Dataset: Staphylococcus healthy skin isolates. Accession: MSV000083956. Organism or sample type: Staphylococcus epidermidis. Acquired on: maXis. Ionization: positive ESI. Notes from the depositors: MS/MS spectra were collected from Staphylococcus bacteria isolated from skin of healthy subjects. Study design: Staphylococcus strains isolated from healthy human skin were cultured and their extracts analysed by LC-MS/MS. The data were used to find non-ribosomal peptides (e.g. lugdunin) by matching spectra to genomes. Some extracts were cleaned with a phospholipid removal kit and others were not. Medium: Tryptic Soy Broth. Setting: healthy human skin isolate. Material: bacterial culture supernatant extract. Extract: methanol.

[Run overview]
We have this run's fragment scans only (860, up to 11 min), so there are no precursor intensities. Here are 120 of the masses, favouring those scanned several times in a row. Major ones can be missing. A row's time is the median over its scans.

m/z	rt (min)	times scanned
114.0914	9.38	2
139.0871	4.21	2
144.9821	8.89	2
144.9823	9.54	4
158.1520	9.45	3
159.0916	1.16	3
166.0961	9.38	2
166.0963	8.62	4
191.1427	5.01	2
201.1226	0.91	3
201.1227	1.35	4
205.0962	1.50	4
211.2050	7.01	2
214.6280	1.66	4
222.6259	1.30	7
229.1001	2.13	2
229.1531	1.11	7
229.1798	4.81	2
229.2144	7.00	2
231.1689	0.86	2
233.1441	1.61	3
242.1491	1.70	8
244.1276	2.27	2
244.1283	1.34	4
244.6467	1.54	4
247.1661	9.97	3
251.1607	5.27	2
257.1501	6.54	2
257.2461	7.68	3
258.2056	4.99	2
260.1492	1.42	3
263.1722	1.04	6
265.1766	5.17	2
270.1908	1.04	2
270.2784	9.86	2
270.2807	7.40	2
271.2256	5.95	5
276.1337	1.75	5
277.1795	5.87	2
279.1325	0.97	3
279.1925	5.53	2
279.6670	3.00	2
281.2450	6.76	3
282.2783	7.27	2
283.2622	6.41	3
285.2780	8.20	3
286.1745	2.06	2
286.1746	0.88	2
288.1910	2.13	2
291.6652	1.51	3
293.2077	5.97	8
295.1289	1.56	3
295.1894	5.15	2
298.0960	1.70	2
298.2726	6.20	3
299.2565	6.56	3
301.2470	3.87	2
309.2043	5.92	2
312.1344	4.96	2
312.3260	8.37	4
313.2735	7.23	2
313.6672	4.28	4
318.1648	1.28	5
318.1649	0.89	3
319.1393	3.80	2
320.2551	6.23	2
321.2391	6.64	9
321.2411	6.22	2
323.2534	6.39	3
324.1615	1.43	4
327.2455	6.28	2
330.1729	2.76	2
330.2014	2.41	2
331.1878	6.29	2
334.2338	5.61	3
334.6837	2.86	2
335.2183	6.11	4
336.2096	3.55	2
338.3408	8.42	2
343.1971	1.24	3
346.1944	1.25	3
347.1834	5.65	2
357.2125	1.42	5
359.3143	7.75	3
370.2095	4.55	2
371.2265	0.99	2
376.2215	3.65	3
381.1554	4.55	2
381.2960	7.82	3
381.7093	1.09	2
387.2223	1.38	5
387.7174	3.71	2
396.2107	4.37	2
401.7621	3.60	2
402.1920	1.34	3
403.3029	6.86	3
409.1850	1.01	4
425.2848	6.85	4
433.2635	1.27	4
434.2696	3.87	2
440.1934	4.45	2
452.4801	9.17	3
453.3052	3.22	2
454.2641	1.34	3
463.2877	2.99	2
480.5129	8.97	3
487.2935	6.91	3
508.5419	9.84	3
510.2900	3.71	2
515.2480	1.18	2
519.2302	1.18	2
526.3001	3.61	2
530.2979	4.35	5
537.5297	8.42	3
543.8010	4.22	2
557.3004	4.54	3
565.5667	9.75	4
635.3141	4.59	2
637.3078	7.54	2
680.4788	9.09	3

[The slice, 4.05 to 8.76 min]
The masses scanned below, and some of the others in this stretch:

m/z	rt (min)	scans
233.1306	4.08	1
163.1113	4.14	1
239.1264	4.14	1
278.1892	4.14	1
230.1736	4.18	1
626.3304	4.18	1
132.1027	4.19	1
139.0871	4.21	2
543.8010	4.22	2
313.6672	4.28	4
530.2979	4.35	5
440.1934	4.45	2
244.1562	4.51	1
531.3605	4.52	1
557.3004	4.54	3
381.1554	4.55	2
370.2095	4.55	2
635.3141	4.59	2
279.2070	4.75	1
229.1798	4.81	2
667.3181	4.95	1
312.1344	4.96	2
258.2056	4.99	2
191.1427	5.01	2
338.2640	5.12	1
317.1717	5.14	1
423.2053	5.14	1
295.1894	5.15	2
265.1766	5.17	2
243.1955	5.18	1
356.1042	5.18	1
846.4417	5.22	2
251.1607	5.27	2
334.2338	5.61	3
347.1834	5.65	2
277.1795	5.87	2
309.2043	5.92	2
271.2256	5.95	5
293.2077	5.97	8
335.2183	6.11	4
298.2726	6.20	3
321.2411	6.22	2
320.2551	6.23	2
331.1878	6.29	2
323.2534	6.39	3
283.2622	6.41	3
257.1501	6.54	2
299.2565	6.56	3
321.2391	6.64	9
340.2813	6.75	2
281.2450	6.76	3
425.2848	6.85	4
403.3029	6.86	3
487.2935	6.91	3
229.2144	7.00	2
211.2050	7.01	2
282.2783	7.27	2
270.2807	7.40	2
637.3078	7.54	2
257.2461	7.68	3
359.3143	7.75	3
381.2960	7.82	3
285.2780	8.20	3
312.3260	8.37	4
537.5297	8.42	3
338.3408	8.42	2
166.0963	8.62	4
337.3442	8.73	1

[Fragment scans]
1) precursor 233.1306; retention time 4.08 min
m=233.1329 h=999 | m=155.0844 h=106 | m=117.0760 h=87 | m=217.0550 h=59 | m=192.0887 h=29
Best ion formula, uncertain: C18H17+. This scan alone may not settle the call.

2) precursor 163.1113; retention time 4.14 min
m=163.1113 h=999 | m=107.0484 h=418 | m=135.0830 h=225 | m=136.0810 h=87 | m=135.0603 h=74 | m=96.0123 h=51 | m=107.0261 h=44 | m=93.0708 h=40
Composition C11H15O+; not identified further. This scan alone may not settle the call.

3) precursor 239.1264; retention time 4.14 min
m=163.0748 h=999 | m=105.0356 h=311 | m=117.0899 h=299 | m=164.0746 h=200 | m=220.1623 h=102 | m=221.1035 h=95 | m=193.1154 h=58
C13H19O4+; most likely C13H18O4 as [M+H]+. No structure assigned. Likely class: Benzene and substituted derivatives. This scan alone may not settle the call.
Chance of each structure for C13H18O4 [M+H]+:
  1-(2-hydroxypropoxy)propan-2-yl benzoate, CC(O)COCC(C)OC(=O)c1ccccc1, p=0.17
  1-(1-hydroxypropan-2-yloxy)propan-2-yl benzoate, CC(CO)OCC(C)OC(=O)c1ccccc1, p=0.08
  2-(2-hydroxypropoxy)propyl benzoate, CC(O)COC(C)COC(=O)c1ccccc1, p=0.08
  3-(3-hydroxypropoxy)propyl benzoate, O=C(OCCCOCCCO)c1ccccc1, p=0.05
  2-(1-hydroxypropan-2-yloxy)propyl benzoate, CC(CO)OC(C)COC(=O)c1ccccc1, p=0.04
  something else, p=0.58
Peak formulas, by exact mass:
  m/z 163.0748 C10H11O2+ (loss of C3H8O2)
  m/z 117.0899 C6H13O2+ (loss of C7H6O2)

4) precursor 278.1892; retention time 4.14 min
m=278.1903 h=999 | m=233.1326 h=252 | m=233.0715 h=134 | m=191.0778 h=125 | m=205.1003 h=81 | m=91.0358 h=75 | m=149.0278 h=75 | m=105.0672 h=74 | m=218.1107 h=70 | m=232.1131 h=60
Best ion formula, uncertain: C20H24N+.

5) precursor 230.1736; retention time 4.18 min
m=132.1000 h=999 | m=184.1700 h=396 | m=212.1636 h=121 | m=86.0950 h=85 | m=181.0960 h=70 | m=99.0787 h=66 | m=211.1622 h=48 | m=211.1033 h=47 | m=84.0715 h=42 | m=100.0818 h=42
C12H24NO3+; most likely C12H23NO3 as [M+H]+. No structure assigned. Likely class: Carboxylic acids and derivatives. This scan alone may not settle the call.
Peak formulas, by exact mass:
  m/z 212.1636 C12H22NO2+ (loss of H2O)
  m/z 184.1700 C11H22NO+ (loss of CH2O2)
  m/z 132.1000 C6H14NO2+ (loss of C6H10O)
  m/z 99.0787 C6H11O+ (loss of C6H13NO2)
  m/z 86.0950 C5H12N+ (loss of C7H12O3)

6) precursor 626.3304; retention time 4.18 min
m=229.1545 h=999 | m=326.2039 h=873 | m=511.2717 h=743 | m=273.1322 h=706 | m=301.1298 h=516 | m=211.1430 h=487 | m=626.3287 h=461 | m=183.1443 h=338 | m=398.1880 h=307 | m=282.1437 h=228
C31H44N7O7+; most likely C31H43N7O7 as [M+H]+. No structure assigned. This scan alone may not settle the call.
Peak formulas, by exact mass:
  m/z 626.3287 C31H44N7O7+ (precursor)
  m/z 229.1545 C11H21N2O3+
  m/z 211.1430 C11H19N2O2+

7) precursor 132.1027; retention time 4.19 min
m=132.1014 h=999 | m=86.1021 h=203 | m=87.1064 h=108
Composition C6H14NO2+; not identified further. This scan alone may not settle the call.

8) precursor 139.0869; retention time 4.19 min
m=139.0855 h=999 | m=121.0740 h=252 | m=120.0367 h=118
C7H11N2O+; most likely C7H10N2O as [M+H]+. No structure assigned. This scan alone may not settle the call.
Chance of each structure for C7H10N2O [M+H]+:
  2-hydroxy-1-methyl-3,4-dihydro-2H-pyridine-5-carbonitrile, CN1C=C(C#N)CCC1O, p=0.13
  (5-cyclopropyl-1H-imidazol-2-yl)methanol, OCc1ncc(C2CC2)[nH]1, p=0.06
  5,6-diaminobicyclo[2.2.1]hepta-2,4-dien-1-ol, NC1=C2C=CC(O)(C2)C1N, p=0.03
  something else, p=0.78
Peak formulas, by exact mass:
  m/z 139.0855 C7H11N2O+ (precursor)
  m/z 121.0740 C7H9N2+ (loss of H2O)

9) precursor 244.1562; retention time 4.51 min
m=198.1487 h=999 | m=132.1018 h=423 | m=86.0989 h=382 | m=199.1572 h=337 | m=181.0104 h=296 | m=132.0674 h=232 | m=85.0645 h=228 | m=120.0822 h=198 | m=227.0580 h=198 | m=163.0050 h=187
Best ion formula, uncertain: C12H22NO4+. Likely class: Carboxylic acids and derivatives. This scan alone may not settle the call.
Peak formulas, by exact mass:
  m/z 198.1487 C11H20NO2+ (loss of CH2O2)
  m/z 132.1018 C6H14NO2+ (loss of C6H8O2)
  m/z 120.0822 C8H10N+
  m/z 85.0645 C5H9O+ (loss of C7H13NO3)

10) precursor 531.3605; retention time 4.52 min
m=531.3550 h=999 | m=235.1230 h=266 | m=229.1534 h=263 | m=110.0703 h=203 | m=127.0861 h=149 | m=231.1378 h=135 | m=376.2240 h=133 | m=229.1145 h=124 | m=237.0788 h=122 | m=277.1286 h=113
No annotation.

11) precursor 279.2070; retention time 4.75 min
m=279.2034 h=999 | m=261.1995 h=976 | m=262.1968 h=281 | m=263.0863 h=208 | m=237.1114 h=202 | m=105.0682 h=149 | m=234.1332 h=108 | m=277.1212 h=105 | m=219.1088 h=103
Tentative formulas, best first: C14H32O3P+ 0.09.

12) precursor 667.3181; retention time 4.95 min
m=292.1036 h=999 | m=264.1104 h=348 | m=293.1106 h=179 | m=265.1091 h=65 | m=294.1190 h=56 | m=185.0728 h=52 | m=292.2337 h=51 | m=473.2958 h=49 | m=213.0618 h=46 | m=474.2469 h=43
Tentative formulas, best first: C34H48N2NaO10+ 0.09.

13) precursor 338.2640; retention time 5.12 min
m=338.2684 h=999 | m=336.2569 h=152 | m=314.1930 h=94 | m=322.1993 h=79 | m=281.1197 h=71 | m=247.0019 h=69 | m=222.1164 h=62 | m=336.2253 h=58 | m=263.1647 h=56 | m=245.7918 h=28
Composition C18H37NNaO3+; not identified further. Another ion of the same compound would help confirm this.

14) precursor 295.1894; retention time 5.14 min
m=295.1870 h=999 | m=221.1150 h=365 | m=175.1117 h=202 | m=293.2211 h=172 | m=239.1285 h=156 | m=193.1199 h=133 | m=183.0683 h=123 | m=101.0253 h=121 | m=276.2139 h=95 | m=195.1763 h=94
Best ion formula, uncertain: C17H27O4+.

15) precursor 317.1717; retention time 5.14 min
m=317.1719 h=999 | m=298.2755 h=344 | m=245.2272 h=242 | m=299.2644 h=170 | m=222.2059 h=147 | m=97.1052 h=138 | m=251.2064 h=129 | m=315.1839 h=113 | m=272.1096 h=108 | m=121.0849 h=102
Composition C17H26NaO4+; not identified further. Another ion of the same compound would help confirm this. Much of the strong signal is not assigned to this ion.

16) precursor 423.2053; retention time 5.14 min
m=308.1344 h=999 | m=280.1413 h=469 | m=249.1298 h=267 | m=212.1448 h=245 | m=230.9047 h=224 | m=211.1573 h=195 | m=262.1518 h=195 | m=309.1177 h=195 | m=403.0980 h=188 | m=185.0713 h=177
C23H27N4O4+; most likely C23H26N4O4 as [M+H]+. No structure assigned. Likely class: Carboxylic acids and derivatives. This scan alone may not settle the call.
Chance of each structure for C23H26N4O4 [M+H]+:
  CCC(C)C(NC(=O)c1cc2c(cn1)[nH]c1ccccc12)C(=O)N1CCCC1C(=O)O, p=0.15
  CC(C)CC(NC(=O)c1cc2c(cn1)[nH]c1ccccc12)C(=O)N1CCCC1C(=O)O, p=0.12
  something else, p=0.73
Peak formulas, by exact mass:
  m/z 262.1518 C14H20N3O2+ (loss of C9H7NO2)
  m/z 249.1298 C18H17O+ (loss of C5H10N4O3)
  m/z 212.1448 C15H18N+
  m/z 185.0713 C11H9N2O+

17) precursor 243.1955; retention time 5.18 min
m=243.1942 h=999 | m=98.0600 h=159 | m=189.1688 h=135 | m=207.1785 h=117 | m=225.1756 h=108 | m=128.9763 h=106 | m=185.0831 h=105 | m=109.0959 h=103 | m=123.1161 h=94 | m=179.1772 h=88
Best ion formula, uncertain: C14H27O3+. This scan alone may not settle the call.

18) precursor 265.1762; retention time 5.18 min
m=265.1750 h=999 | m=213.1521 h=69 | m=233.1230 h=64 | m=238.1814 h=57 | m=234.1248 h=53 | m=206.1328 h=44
Best ion formula, uncertain: C14H26NaO3+. Another ion of the same compound would help confirm this.

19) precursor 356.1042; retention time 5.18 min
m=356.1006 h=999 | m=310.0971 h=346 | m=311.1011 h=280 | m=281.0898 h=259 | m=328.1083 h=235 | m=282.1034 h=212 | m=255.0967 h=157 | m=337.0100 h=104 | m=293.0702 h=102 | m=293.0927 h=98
Composition C21H14N3O3+; not identified further. This scan alone may not settle the call.

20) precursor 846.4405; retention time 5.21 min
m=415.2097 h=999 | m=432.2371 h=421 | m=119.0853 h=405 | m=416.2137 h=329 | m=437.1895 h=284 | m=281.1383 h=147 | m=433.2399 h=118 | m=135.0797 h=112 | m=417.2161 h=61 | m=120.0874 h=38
Best ion formula, uncertain: C48H64NO12+. Another ion of the same compound would help confirm this.
Peak formulas, by exact mass:
  m/z 437.1895 C33H25O+
  m/z 432.2371 C24H34NO6+
  m/z 281.1383 C15H21O5+
  m/z 135.0797 C9H11O+
  m/z 119.0853 C9H11+

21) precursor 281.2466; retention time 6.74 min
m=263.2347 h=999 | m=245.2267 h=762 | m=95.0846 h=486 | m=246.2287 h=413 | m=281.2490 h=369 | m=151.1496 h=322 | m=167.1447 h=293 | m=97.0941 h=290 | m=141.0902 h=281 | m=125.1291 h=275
Composition C18H33O2+; not identified further.

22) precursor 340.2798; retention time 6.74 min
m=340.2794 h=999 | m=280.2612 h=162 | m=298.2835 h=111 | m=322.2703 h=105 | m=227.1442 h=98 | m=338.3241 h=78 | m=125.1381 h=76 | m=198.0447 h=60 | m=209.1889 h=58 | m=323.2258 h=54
Losses from the precursor: H2O to 322.2703, C2H4O2 to 280.2612. Tentative formulas, best first: C20H38NO3+ 0.70. Top candidate: [M+H]+ of C20H37NO3. Assuming C20H38NO3+: fragment formulas: 322.2703 C20H36NO2+, 280.2612 C18H34NO+, 209.1889 C14H25O+.

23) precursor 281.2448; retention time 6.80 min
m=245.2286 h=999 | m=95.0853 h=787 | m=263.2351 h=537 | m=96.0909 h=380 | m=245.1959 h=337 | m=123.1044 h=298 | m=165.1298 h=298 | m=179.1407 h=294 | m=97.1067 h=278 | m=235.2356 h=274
Best ion formula, uncertain: C18H33O2+.

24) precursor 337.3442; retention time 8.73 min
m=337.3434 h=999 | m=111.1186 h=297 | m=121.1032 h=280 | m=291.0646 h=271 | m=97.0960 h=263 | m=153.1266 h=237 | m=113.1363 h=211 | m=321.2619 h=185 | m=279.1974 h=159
Best ion formula, uncertain: C23H45O+. Another ion of the same compound would help confirm this.

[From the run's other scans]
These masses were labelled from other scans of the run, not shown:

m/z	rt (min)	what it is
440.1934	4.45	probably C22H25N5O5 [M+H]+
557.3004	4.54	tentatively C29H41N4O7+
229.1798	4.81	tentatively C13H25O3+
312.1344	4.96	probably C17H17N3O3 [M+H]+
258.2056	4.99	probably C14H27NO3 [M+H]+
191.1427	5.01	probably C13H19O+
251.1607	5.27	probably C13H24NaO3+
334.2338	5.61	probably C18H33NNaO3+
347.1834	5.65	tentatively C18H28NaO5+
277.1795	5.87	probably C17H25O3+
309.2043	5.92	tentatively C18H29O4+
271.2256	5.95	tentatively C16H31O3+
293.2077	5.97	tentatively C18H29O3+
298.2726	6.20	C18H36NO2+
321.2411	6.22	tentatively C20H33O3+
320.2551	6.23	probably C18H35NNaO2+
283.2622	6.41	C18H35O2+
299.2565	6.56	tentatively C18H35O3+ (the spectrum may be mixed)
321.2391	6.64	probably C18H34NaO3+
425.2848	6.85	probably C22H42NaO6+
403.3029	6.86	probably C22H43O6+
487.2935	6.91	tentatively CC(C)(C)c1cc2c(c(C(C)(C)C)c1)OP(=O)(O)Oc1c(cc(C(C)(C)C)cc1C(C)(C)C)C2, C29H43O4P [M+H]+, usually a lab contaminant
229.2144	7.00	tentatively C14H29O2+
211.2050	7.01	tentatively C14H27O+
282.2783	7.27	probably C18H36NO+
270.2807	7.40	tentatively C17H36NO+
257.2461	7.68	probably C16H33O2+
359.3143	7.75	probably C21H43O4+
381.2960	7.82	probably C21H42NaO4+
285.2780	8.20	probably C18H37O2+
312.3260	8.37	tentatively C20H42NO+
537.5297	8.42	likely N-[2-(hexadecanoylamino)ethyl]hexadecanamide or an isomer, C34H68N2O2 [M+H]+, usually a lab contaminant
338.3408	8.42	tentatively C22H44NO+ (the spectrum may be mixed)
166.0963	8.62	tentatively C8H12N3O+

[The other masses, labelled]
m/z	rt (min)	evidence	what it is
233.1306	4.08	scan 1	tentatively C18H17+
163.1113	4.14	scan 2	probably C11H15O+
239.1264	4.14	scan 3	probably C13H18O4 [M+H]+
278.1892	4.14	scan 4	tentatively C20H24N+
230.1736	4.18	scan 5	probably C12H23NO3 [M+H]+
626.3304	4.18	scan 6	probably C31H43N7O7 [M+H]+
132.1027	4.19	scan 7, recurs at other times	probably C6H14NO2+ (perhaps background, or a peak's tail)
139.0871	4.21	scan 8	probably C7H10N2O [M+H]+
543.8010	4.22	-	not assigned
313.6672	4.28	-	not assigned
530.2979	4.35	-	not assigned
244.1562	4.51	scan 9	tentatively C12H22NO4+
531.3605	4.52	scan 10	not assigned
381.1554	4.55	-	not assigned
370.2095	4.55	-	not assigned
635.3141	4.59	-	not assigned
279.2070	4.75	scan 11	not assigned
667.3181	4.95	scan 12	not assigned
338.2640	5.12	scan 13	probably C18H37NNaO3+
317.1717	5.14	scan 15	probably C17H26NaO4+ (the spectrum may be mixed)
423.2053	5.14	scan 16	probably C23H26N4O4 [M+H]+
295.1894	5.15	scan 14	tentatively C17H27O4+
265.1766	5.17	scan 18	tentatively C14H26NaO3+
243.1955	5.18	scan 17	tentatively C14H27O3+
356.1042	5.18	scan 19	probably C21H14N3O3+
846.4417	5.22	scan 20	tentatively C48H64NO12+
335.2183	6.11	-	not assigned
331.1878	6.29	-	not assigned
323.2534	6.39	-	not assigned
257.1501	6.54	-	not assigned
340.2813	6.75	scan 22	not assigned
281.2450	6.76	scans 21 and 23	probably C18H33O2+
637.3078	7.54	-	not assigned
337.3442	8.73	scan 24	tentatively C23H45O+